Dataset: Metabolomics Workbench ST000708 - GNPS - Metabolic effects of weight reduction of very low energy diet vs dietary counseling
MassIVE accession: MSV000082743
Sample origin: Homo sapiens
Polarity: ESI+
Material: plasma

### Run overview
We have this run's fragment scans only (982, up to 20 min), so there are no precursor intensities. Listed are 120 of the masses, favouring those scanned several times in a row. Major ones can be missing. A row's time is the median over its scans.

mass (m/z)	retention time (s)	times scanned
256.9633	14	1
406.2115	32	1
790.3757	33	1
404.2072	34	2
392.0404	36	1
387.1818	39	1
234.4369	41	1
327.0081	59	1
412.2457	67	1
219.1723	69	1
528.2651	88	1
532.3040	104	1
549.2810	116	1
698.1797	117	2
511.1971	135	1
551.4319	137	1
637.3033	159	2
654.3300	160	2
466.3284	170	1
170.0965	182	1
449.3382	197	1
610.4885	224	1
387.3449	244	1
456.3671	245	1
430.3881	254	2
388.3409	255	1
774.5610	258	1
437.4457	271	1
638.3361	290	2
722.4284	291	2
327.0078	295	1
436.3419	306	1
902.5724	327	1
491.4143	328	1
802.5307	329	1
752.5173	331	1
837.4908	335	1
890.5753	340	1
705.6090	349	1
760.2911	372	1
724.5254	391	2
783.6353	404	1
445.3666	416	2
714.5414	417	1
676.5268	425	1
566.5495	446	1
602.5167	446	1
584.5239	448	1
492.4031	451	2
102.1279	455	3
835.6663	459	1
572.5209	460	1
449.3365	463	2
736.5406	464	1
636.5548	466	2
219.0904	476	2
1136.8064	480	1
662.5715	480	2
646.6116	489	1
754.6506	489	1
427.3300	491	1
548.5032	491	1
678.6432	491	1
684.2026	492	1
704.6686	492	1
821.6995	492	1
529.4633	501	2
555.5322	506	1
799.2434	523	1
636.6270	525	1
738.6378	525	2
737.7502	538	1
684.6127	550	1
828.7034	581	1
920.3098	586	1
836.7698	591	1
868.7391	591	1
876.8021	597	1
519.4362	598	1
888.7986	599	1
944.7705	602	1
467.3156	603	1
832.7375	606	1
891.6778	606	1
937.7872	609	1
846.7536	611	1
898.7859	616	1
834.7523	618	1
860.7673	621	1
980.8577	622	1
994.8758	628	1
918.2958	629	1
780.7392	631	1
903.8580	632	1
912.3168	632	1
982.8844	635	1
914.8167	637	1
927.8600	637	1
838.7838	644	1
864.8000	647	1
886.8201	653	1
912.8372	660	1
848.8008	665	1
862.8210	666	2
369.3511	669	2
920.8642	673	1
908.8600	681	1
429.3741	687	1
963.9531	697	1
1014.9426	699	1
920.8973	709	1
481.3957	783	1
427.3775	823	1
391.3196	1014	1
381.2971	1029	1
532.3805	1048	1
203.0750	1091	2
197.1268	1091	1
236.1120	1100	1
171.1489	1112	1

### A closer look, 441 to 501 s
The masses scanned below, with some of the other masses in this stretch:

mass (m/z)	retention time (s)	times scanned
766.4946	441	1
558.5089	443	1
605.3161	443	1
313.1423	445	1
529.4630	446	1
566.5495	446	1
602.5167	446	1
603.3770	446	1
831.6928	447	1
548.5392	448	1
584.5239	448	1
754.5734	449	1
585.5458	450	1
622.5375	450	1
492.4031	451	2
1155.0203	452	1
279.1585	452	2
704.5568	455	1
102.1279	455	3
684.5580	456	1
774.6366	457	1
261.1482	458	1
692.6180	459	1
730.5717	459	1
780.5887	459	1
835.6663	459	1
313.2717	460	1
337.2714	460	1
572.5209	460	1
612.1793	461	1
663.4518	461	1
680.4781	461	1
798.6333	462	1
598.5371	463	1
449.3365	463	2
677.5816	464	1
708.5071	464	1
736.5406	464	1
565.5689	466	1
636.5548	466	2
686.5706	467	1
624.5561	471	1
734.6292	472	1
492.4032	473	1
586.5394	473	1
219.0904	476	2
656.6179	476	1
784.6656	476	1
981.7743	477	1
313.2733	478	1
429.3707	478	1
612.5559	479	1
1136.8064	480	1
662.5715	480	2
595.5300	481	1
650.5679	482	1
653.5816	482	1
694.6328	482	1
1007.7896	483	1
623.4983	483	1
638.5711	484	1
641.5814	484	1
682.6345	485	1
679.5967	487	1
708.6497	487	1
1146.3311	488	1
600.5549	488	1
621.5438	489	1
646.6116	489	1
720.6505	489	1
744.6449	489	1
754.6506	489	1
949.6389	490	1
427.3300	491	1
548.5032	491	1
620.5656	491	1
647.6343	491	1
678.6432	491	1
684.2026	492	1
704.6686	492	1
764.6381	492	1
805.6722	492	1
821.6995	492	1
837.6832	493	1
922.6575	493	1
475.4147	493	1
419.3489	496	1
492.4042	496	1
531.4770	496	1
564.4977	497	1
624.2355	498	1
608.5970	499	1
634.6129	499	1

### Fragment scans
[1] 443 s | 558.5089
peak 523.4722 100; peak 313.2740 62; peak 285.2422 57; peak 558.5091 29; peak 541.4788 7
The fragments point to diacylglycerol: DG 14:0_16:0, C33H64O5, [M+NH4]+. Branching and the place of the chain on the backbone are not determined.
Peak formulas, by exact mass:
285.2422 = C17H33O3+
313.2740 = C19H37O3+
523.4722 = C33H63O4+ loss of H2O + NH3
541.4788 = C33H65O5+ loss of NH3
558.5091 = precursor

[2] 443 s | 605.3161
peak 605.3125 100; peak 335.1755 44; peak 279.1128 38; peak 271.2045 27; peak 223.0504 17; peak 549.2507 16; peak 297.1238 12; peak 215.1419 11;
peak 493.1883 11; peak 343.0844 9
[M+H]+ of C33H50O6P2. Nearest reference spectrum Bis (2,4-di-tert-butylphenyl) pentaerythritol diphosphite, CC(C)(C)c1ccc(OP2OCC3(CO2)COP(Oc2ccc(C(C)(C)C)cc2C(C)(C)C)OC3)c(C(C)(C)C)c1; the fit is partial, so an isomer is as likely.
Peak formulas, by exact mass:
215.1419 = C15H19O+
271.2045 = C19H27O+
605.3125 = precursor

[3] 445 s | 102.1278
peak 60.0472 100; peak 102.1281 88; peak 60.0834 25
Tentative composition C6H16N+. Some main peaks are unassigned, so the spectrum may be mixed.

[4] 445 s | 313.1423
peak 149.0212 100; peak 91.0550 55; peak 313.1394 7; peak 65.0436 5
Ion formula C19H21O4+; adduct and structure open. This scan alone may not settle the call.

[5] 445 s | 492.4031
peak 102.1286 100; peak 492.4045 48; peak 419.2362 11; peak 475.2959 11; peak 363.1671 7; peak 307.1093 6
Tentative composition C30H54NO4+. This spectrum alone may not be enough to confirm it.

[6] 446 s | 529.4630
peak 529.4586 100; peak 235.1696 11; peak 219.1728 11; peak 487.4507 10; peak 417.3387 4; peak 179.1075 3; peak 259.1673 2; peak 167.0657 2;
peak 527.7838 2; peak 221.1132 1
Losses from the precursor: C2H2O to 487.4507. Tentative formulas, best first: C35H61O3+ 0.39.

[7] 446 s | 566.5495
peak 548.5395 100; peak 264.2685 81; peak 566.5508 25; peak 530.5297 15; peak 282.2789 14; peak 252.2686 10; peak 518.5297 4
Lipid: Cer 18:1;O2/18:0 (C36H71NO3, [M+H]+). Double-bond positions are not determined.
Peak formulas, by exact mass:
252.2686 = C17H34N+
264.2685 = C18H34N+
282.2789 = C18H36NO+
518.5297 = C35H68NO+ loss of CH4O2
530.5297 = C36H68NO+ loss of 2 H2O
548.5395 = C36H70NO2+ loss of H2O
566.5508 = precursor

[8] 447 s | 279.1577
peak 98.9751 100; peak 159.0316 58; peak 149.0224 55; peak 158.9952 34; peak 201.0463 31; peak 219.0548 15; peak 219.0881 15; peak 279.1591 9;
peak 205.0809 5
Probably not a sample metabolite as such: calcium adduct ion, CaC10H27N2O4+. Estimated probability 0.73.

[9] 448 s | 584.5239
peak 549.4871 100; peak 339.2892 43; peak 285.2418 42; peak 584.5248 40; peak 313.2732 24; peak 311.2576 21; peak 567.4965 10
Fragments are those of a diacylglycerol. Mass fits DG 32:1, C35H66O5, as [M+NH4]+.
Peak formulas, by exact mass:
285.2418 = C17H33O3+
311.2576 = C19H35O3+
313.2732 = C19H37O3+
339.2892 = C21H39O3+
549.4871 = C35H65O4+ loss of H2O + NH3
567.4965 = C35H67O5+ loss of NH3
584.5248 = precursor

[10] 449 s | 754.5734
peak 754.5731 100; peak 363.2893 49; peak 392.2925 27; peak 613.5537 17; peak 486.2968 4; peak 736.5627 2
A weak lead: PE O-38:4, C43H80NO7P, [M+H]+. Estimated probability 0.60.
Peak formulas, by exact mass:
363.2893 = C23H39O3+
486.2968 = C25H45NO6P+
613.5537 = C41H73O3+ loss of C2H8NO4P
736.5627 = C43H79NO6P+ loss of H2O
754.5731 = precursor

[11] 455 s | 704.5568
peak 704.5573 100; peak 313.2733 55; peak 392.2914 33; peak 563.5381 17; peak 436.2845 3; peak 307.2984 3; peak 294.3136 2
C39H79NO7P+; most likely C39H78NO7P as [M+H]+. No structure assigned. Estimated probability 1.00. Class: Glycerophospholipids.
Peak formulas, by exact mass:
294.3136 = C20H40N+
307.2984 = C21H39O+
313.2733 = C19H37O3+
392.2914 = C20H43NO4P+
563.5381 = C37H71O3+ loss of C2H8NO4P
704.5573 = precursor

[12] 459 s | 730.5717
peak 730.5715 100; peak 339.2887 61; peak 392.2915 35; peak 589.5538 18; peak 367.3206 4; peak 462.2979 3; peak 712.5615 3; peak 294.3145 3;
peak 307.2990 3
A weak lead: PE O-36:2, C41H80NO7P, [M+H]+. Estimated probability 0.55.
Peak formulas, by exact mass:
294.3145 = C20H40N+
307.2990 = C21H39O+
339.2887 = C21H39O3+
367.3206 = C23H43O3+
392.2915 = C20H43NO4P+
462.2979 = C23H45NO6P+
589.5538 = C39H73O3+ loss of C2H8NO4P
712.5615 = C41H79NO6P+ loss of H2O
730.5715 = precursor

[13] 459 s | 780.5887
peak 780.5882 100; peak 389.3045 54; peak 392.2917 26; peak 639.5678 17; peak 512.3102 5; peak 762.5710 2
A weak lead: PE O-40:5, C45H82NO7P, [M+H]+. Estimated probability 0.52.
Peak formulas, by exact mass:
389.3045 = C25H41O3+
392.2917 = C20H43NO4P+
512.3102 = C27H47NO6P+
639.5678 = C43H75O3+ loss of C2H8NO4P
780.5882 = precursor

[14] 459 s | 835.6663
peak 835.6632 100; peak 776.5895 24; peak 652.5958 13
Lipid SM 42:2;O2 (C47H93N2O6P, [M+Na]+); chains and positions are not fixed. Estimated probability 0.95.
Peak formulas, by exact mass:
776.5895 = C44H84NNaO6P+ loss of C3H9N
835.6632 = precursor

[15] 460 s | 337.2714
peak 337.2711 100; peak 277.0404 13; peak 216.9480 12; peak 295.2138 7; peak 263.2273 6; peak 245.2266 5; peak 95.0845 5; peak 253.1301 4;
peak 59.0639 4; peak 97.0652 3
Ion formula C21H37O3+; adduct and structure open. May be an in-source fragment.

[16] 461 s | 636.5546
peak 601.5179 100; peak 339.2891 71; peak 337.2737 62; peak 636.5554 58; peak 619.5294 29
Lipid: DG 18:1_18:2 (C39H70O5, [M+NH4]+). Double-bond positions are not determined.
Peak formulas, by exact mass:
337.2737 = C21H37O3+
339.2891 = C21H39O3+
601.5179 = C39H69O4+ loss of H2O + NH3
619.5294 = C39H71O5+ loss of NH3
636.5554 = precursor

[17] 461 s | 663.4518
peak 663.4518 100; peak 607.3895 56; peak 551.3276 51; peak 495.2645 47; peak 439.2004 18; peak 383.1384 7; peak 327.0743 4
[M+H]+, C42H63O4P, CC(C)(C)c1ccc(OP(=O)(Oc2ccc(C(C)(C)C)cc2C(C)(C)C)Oc2ccc(C(C)(C)C)cc2C(C)(C)C)c(C(C)(C)C)c1, Tris(2,4-di-tert-butylphenyl)phosphate [level 2] No standard was run, so an isomer is possible.
Peak formulas, by exact mass:
383.1384 = C22H24O4P+
439.2004 = C26H32O4P+
495.2645 = C30H40O4P+ loss of C12H24
551.3276 = C34H48O4P+ loss of C8H16
607.3895 = C38H56O4P+ loss of C4H8
663.4518 = precursor

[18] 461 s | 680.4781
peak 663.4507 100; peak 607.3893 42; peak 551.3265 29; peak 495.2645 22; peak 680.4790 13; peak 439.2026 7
Elutes with scan 17, and together they fit one molecule, C42H63O4P, as [M+H]+ there and [M+NH4]+ here. Likely Tris(2,4-di-tert-butylphenyl)phosphate, CC(C)(C)c1ccc(OP(=O)(Oc2ccc(C(C)(C)C)cc2C(C)(C)C)Oc2ccc(C(C)(C)C)cc2C(C)(C)C)c(C(C)(C)C)c1 (C42H63O4P, [M+NH4]+). Estimated probability 0.73.
Ranked candidates for C42H63O4P [M+NH4]+:
Tris(2,4-di-tert-butylphenyl)phosphate, CC(C)(C)c1ccc(OP(=O)(Oc2ccc(C(C)(C)C)cc2C(C)(C)C)Oc2ccc(C(C)(C)C)cc2C(C)(C)C)c(C(C)(C)C)c1 0.73
tris(3,5-ditert-butylphenyl) phosphate, CC(C)(C)c1cc(OP(=O)(Oc2cc(C(C)(C)C)cc(C(C)(C)C)c2)Oc2cc(C(C)(C)C)cc(C(C)(C)C)c2)cc(C(C)(C)C)c1 0.04
something else 0.23
Peak formulas, by exact mass:
439.2026 = C26H32O4P+
495.2645 = C30H40O4P+ loss of C12H27N
551.3265 = C34H48O4P+ loss of C8H19N
607.3893 = C38H56O4P+ loss of C4H11N
663.4507 = C42H64O4P+ loss of NH3
680.4790 = precursor

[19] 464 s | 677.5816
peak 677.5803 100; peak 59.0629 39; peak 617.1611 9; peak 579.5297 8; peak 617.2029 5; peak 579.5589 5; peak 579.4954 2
Ion formula C41H77N2O5+; adduct and structure open. Another ion of the same compound would help confirm this.

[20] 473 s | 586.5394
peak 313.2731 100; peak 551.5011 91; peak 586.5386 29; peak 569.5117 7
Fragments are those of a diacylglycerol. Mass fits DG 16:0_16:0, C35H68O5, as [M+NH4]+. Branching and the place of the chain on the backbone are not determined.
Peak formulas, by exact mass:
313.2731 = C19H37O3+
551.5011 = C35H67O4+ loss of H2O + NH3
569.5117 = C35H69O5+ loss of NH3
586.5386 = precursor

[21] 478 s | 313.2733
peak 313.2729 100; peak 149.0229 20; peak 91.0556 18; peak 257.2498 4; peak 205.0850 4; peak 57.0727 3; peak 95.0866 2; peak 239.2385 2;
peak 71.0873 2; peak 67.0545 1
Ion formula C19H37O3+; adduct and structure open. May be an in-source fragment.

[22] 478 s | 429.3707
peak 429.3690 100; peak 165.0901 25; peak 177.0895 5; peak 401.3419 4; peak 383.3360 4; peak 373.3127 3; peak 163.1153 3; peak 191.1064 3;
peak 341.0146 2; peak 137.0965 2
Tentative formulas, best first: C29H49O2+ 0.73. Under C29H49O2+: peaks explained: 401.3419 C27H45O2+, 191.1064 C12H15O2+, 165.0901 C10H13O2+, 137.0965 C9H13O+.

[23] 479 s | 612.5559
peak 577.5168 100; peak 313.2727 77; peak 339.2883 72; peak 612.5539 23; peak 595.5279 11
Level 3: DG 16:0_18:1 | C37H70O5 | [M+NH4]+.
Peak formulas, by exact mass:
313.2727 = C19H37O3+
339.2883 = C21H39O3+
577.5168 = C37H69O4+ loss of H2O + NH3
595.5279 = C37H71O5+ loss of NH3
612.5539 = precursor

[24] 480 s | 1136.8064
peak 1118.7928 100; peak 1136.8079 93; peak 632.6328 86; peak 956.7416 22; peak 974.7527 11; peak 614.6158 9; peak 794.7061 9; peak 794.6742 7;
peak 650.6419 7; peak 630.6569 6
C60H114NO18+; most likely C60H113NO18 as [M+H]+. No structure assigned. Estimated probability 0.96. Class: Sphingolipids.
Ranked candidates for C60H113NO18 [M+H]+:
CCCCCCCCCCCCCC=CC(O)C(COC1OC(COC2OC(CO)C(OC3OC(CO)C(O)C(O)C3O)C(O)C2O)C(O)C(O)C1O)NC(=O)CCCCCCCCCCCCCCCCCCCCCCC 0.23
CCCCCCCCCCCCCC=CC(O)C(COC1OC(CO)C(O)C(OC2OC(CO)C(O)C(O)C2O)C1OC1OC(CO)C(O)C(O)C1O)NC(=O)CCCCCCCCCCCCCCCCCCCCCCC 0.12
CCCCCCCCCCCCCC=CC(O)C(COC1OC(CO)C(OC2OC(CO)C(OC3OC(CO)C(O)C(O)C3O)C(O)C2O)C(O)C1O)NC(=O)CCCCCCCCCCCCCCCCCCCCCCC 0.12
iGb3Cer d18:1/24:0, CCCCCCCCCCCCCC=CC(O)C(COC1OC(CO)C(OC2OC(CO)C(O)C(OC3OC(CO)C(O)C(O)C3O)C2O)C(O)C1O)NC(=O)CCCCCCCCCCCCCCCCCCCCCCC 0.05
something else 0.48
Peak formulas, by exact mass:
630.6569 = C43H84NO+
632.6328 = C42H82NO2+
650.6419 = C42H84NO3+
794.6742 = C44H92NO10+
956.7416 = C54H102NO12+ loss of C6H12O6
974.7527 = C54H104NO13+ loss of C6H10O5
1118.7928 = C60H112NO17+ loss of H2O
1136.8079 = precursor

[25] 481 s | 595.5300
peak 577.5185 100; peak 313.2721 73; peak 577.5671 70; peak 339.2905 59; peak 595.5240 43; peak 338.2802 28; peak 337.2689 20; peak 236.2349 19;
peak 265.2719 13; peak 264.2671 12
Appears at about the same time as scan 23, and the two masses fit one molecule, C37H70O5, as [M+NH4]+ there and [M+H]+ here. So this ion is probably C37H71O5+.
Peak formulas, by exact mass:
313.2721 = C19H37O3+
339.2905 = C21H39O3+
577.5185 = C37H69O4+ loss of H2O
595.5240 = precursor

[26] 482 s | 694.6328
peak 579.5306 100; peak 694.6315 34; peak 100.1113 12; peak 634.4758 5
Tentative composition C43H84NO5+. Estimated probability 0.70.
Peak formulas, by exact mass:
100.1113 = C6H14N+
579.5306 = C37H71O4+ loss of C6H13NO
694.6315 = precursor

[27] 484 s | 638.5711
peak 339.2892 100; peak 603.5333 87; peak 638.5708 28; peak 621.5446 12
The fragments point to diacylglycerol: DG 18:1_18:1, C39H72O5, [M+NH4]+.
Peak formulas, by exact mass:
339.2892 = C21H39O3+
603.5333 = C39H71O4+ loss of H2O + NH3
621.5446 = C39H73O5+ loss of NH3
638.5708 = precursor

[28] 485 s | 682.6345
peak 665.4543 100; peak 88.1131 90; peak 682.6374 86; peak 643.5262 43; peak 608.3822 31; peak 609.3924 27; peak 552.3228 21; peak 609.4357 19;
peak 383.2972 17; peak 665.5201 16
Tentative composition C42H84NO5+. This scan alone may not settle the call.

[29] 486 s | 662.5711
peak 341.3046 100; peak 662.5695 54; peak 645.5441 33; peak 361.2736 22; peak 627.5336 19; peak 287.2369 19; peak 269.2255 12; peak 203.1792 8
[M+NH4]+ of DG 18:0_20:4, C41H72O5 (rule-based lipid annotation).
Peak formulas, by exact mass:
203.1792 = C15H23+
269.2255 = C20H29+
287.2369 = C20H31O+
341.3046 = C21H41O3+
361.2736 = C23H37O3+
627.5336 = C41H71O4+ loss of H2O + NH3
645.5441 = C41H73O5+ loss of NH3
662.5695 = precursor

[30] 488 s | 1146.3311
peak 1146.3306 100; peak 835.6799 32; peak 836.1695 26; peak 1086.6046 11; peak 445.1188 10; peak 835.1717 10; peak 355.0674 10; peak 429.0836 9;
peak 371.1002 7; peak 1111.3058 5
Likely siloxane background ion. This scan alone may not settle the call. Estimated probability 0.93.

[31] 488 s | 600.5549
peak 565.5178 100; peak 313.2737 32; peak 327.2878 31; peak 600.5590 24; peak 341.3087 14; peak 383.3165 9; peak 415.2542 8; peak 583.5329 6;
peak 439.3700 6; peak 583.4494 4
The fragments point to diacylglycerol: DG 16:0_17:0, C36H70O5, [M+NH4]+. The spectrum gives chain length, not branching or attachment site.
Peak formulas, by exact mass:
313.2737 = C19H37O3+
327.2878 = C20H39O3+
565.5178 = C36H69O4+ loss of H2O + NH3
600.5590 = precursor

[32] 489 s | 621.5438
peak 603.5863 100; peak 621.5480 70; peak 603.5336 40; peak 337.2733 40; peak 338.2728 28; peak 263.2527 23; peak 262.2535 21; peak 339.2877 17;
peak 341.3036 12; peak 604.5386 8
Elutes with scan 27, and together they fit one molecule, C39H72O5, as [M+NH4]+ there and [M+H]+ here. The ion is then C39H73O5+.

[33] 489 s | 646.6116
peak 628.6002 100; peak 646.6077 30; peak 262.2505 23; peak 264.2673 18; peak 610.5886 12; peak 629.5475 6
C42H80NO3+; most likely C42H79NO3 as [M+H]+. No structure assigned. Estimated probability 0.99.
Peak formulas, by exact mass:
264.2673 = C18H34N+
610.5886 = C42H76NO+ loss of 2 H2O
628.6002 = C42H78NO2+ loss of H2O
646.6077 = precursor

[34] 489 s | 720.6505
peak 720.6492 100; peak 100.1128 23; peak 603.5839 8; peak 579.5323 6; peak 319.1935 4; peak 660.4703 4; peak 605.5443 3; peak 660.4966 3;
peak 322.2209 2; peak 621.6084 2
Tentative composition C45H86NO5+. Estimated probability 0.78.
Ranked candidates for C45H85NO5 [M+H]+:
CCCCCCCCC=CCCCCCCCC(=O)OCC(COCCN(CC)CC)OC(=O)CCCCCCCC=CCCCCCCCC 0.25
something else 0.75
Peak formulas, by exact mass:
100.1128 = C6H14N+
579.5323 = C37H71O4+ loss of C8H15NO
603.5839 = C44H75+
720.6492 = precursor

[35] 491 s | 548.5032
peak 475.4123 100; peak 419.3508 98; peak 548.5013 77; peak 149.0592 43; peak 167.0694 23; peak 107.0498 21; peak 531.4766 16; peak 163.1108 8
Likely Irganox 1076, CCCCCCCCCCCCCCCCCCOC(=O)CCc1cc(C(C)(C)C)c(O)c(C(C)(C)C)c1 or a close isomer (C35H62O3, [M+NH4]+). Estimated probability 0.87.
Ranked candidates for C35H62O3 [M+NH4]+:
Irganox 1076, CCCCCCCCCCCCCCCCCCOC(=O)CCc1cc(C(C)(C)C)c(O)c(C(C)(C)C)c1 0.39
octadecyl 3-(2,3-ditert-butyl-4-hydroxyphenyl)propanoate, CCCCCCCCCCCCCCCCCCOC(=O)CCc1ccc(O)c(C(C)(C)C)c1C(C)(C)C 0.03
something else 0.58
Peak formulas, by exact mass:
107.0498 = C7H7O+
149.0592 = C9H9O2+
163.1108 = C11H15O+
167.0694 = C9H11O3+
419.3508 = C27H47O3+ loss of C8H19N
475.4123 = C31H55O3+ loss of C4H11N
531.4766 = C35H63O3+ loss of NH3
548.5013 = precursor

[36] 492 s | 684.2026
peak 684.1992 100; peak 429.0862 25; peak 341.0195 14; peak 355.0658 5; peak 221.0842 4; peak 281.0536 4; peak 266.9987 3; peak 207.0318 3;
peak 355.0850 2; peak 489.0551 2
Likely siloxane background ion. Estimated probability 0.95.

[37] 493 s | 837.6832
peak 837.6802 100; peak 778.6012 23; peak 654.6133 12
Ion formula C47H95N2NaO6P+; adduct and structure open. This scan alone may not settle the call.

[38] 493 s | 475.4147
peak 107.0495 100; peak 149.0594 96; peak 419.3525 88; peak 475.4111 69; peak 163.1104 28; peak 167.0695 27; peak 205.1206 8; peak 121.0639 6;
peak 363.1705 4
[M+H]+ of C31H54O3; a weak lead is octadecyl 3-(3-tert-butyl-4-hydroxyphenyl)propanoate, CCCCCCCCCCCCCCCCCCOC(=O)CCc1ccc(O)c(C(C)(C)C)c1 or something close to it. Estimated probability 0.58.
Peak formulas, by exact mass:
107.0495 = C7H7O+
121.0639 = C8H9O+
149.0594 = C9H9O2+
167.0695 = C9H11O3+
419.3525 = C27H47O3+ loss of C4H8
475.4111 = precursor

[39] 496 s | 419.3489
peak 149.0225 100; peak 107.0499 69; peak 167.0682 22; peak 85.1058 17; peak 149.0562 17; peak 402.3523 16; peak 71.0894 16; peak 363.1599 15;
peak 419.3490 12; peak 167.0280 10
Tentative composition C27H47O3+. May be an in-source fragment.

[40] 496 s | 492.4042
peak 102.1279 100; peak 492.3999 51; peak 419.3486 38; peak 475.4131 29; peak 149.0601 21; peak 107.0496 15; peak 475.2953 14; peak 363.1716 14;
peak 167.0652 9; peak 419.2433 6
Small ions: 107.0496 C7H7O+, 102.1279 C6H16N+.

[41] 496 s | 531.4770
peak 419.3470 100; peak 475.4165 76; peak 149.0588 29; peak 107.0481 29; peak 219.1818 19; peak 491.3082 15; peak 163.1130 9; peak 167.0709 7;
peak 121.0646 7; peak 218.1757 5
Tentative composition C35H63O3+.

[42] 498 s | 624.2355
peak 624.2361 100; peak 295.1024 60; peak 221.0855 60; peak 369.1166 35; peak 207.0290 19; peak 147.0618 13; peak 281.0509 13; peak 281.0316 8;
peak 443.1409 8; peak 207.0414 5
Likely siloxane background ion. Estimated probability 0.95.

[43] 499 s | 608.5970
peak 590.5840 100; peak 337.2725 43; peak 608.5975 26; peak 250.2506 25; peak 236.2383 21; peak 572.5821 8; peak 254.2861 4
A weak lead: Cer 39:1;O2, C39H77NO3, [M+H]+. This scan alone may not settle the call. Estimated probability 0.57.
Peak formulas, by exact mass:
236.2383 = C16H30N+
590.5840 = C39H76NO2+ loss of H2O
608.5975 = precursor

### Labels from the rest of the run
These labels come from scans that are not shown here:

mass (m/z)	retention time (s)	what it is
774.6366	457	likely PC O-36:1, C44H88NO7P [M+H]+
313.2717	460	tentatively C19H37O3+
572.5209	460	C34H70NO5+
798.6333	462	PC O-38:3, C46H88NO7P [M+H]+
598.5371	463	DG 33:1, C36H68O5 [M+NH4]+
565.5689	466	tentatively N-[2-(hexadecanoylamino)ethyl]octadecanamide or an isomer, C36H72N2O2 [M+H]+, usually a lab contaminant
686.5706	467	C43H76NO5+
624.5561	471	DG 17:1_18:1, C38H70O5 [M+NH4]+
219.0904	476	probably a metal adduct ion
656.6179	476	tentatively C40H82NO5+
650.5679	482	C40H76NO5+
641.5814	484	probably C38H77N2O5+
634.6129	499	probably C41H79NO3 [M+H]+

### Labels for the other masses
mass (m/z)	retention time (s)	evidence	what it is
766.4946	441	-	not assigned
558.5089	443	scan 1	DG 14:0_16:0, C33H64O5 [M+NH4]+
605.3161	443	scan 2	tentatively Bis (2,4-di-tert-butylphenyl) pentaerythritol diphosphite or an isomer, C33H50O6P2 [M+H]+, usually a lab contaminant
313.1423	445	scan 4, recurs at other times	probably C19H21O4+ (perhaps background, or a peak's tail)
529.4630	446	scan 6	not assigned
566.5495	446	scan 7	Cer 18:1;O2/18:0, C36H71NO3 [M+H]+
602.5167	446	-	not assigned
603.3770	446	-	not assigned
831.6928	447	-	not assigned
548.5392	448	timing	probably [M+H-H2O]+ of the molecule that gives 566.5495 (Cer 18:1;O2/18:0)
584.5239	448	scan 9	DG 32:1, C35H66O5 [M+NH4]+
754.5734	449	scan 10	tentatively PE O-38:4, C43H80NO7P [M+H]+
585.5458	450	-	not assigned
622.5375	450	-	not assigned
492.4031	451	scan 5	tentatively C30H54NO4+
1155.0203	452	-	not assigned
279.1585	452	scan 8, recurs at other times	probably a calcium adduct ion (perhaps background, or a peak's tail)
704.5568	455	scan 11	probably C39H78NO7P [M+H]+
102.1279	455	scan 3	tentatively C6H16N+ (the spectrum may be mixed)
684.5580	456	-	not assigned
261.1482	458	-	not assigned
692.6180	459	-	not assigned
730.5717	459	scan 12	tentatively PE O-36:2, C41H80NO7P [M+H]+
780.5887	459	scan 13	tentatively PE O-40:5, C45H82NO7P [M+H]+
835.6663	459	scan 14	SM 42:2;O2, C47H93N2O6P [M+Na]+
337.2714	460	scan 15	probably C21H37O3+
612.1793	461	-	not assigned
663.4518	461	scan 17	putatively Tris(2,4-di-tert-butylphenyl)phosphate, C42H63O4P [M+H]+, usually a lab contaminant
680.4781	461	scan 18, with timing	probably [M+NH4]+ of the molecule that gives 663.4518 (putatively Tris(2,4-di-tert-butylphenyl)phosphate), usually a lab contaminant
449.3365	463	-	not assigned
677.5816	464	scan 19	probably C41H77N2O5+
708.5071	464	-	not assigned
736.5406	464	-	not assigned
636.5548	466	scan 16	DG 18:1_18:2, C39H70O5 [M+NH4]+
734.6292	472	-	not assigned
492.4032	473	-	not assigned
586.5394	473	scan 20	DG 16:0_16:0, C35H68O5 [M+NH4]+
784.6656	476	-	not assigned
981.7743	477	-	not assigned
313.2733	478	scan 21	probably C19H37O3+
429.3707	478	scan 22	not assigned
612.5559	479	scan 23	DG 16:0_18:1, C37H70O5 [M+NH4]+
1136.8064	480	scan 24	probably C60H113NO18 [M+H]+
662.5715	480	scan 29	DG 18:0_20:4, C41H72O5 [M+NH4]+
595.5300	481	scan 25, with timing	probably [M+H]+ of the molecule that gives 612.5559 (DG 16:0_18:1)
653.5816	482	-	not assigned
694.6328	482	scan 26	tentatively C43H84NO5+
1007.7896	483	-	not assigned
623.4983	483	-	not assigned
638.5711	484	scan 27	DG 18:1_18:1, C39H72O5 [M+NH4]+
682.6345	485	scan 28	tentatively C42H84NO5+
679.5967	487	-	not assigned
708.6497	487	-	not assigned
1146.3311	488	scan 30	probably a siloxane background ion
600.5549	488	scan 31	DG 16:0_17:0, C36H70O5 [M+NH4]+
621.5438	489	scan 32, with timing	probably [M+H]+ of the molecule that gives 638.5711 (DG 18:1_18:1)
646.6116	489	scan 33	probably C42H79NO3 [M+H]+
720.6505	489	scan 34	tentatively C45H86NO5+
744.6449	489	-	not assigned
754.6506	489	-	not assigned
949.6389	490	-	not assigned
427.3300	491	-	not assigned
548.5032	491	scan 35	likely Irganox 1076 or an isomer, C35H62O3 [M+NH4]+, usually a lab contaminant
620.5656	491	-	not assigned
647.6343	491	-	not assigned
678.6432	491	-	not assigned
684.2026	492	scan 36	probably a siloxane background ion
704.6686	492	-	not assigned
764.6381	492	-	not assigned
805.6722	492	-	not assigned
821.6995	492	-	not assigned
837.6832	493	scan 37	probably C47H95N2NaO6P+
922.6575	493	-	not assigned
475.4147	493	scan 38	tentatively octadecyl 3-(3-tert-butyl-4-hydroxyphenyl)propanoate or an isomer, C31H54O3 [M+H]+, usually a lab contaminant
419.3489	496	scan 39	tentatively C27H47O3+
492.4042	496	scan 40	not assigned
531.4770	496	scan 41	tentatively C35H63O3+
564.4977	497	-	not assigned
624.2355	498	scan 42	probably a siloxane background ion
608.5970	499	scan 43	tentatively Cer 39:1;O2, C39H77NO3 [M+H]+

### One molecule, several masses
- At 446 s, 2 masses probably come from one molecule, Cer 18:1;O2/18:0 (C36H71NO3): 566.5495 [M+H]+ and 548.5392 [M+H-H2O]+.
- At 461 s, 2 masses probably come from one molecule, putatively Tris(2,4-di-tert-butylphenyl)phosphate (C42H63O4P), usually a lab contaminant: 663.4518 [M+H]+ and 680.4781 [M+NH4]+.
- At 479 s, 2 masses probably come from one molecule, DG 16:0_18:1 (C37H70O5): 612.5559 [M+NH4]+ and 595.5300 [M+H]+.
- At 484 s, 2 masses probably come from one molecule, DG 18:1_18:1 (C39H72O5): 638.5711 [M+NH4]+ and 621.5438 [M+H]+.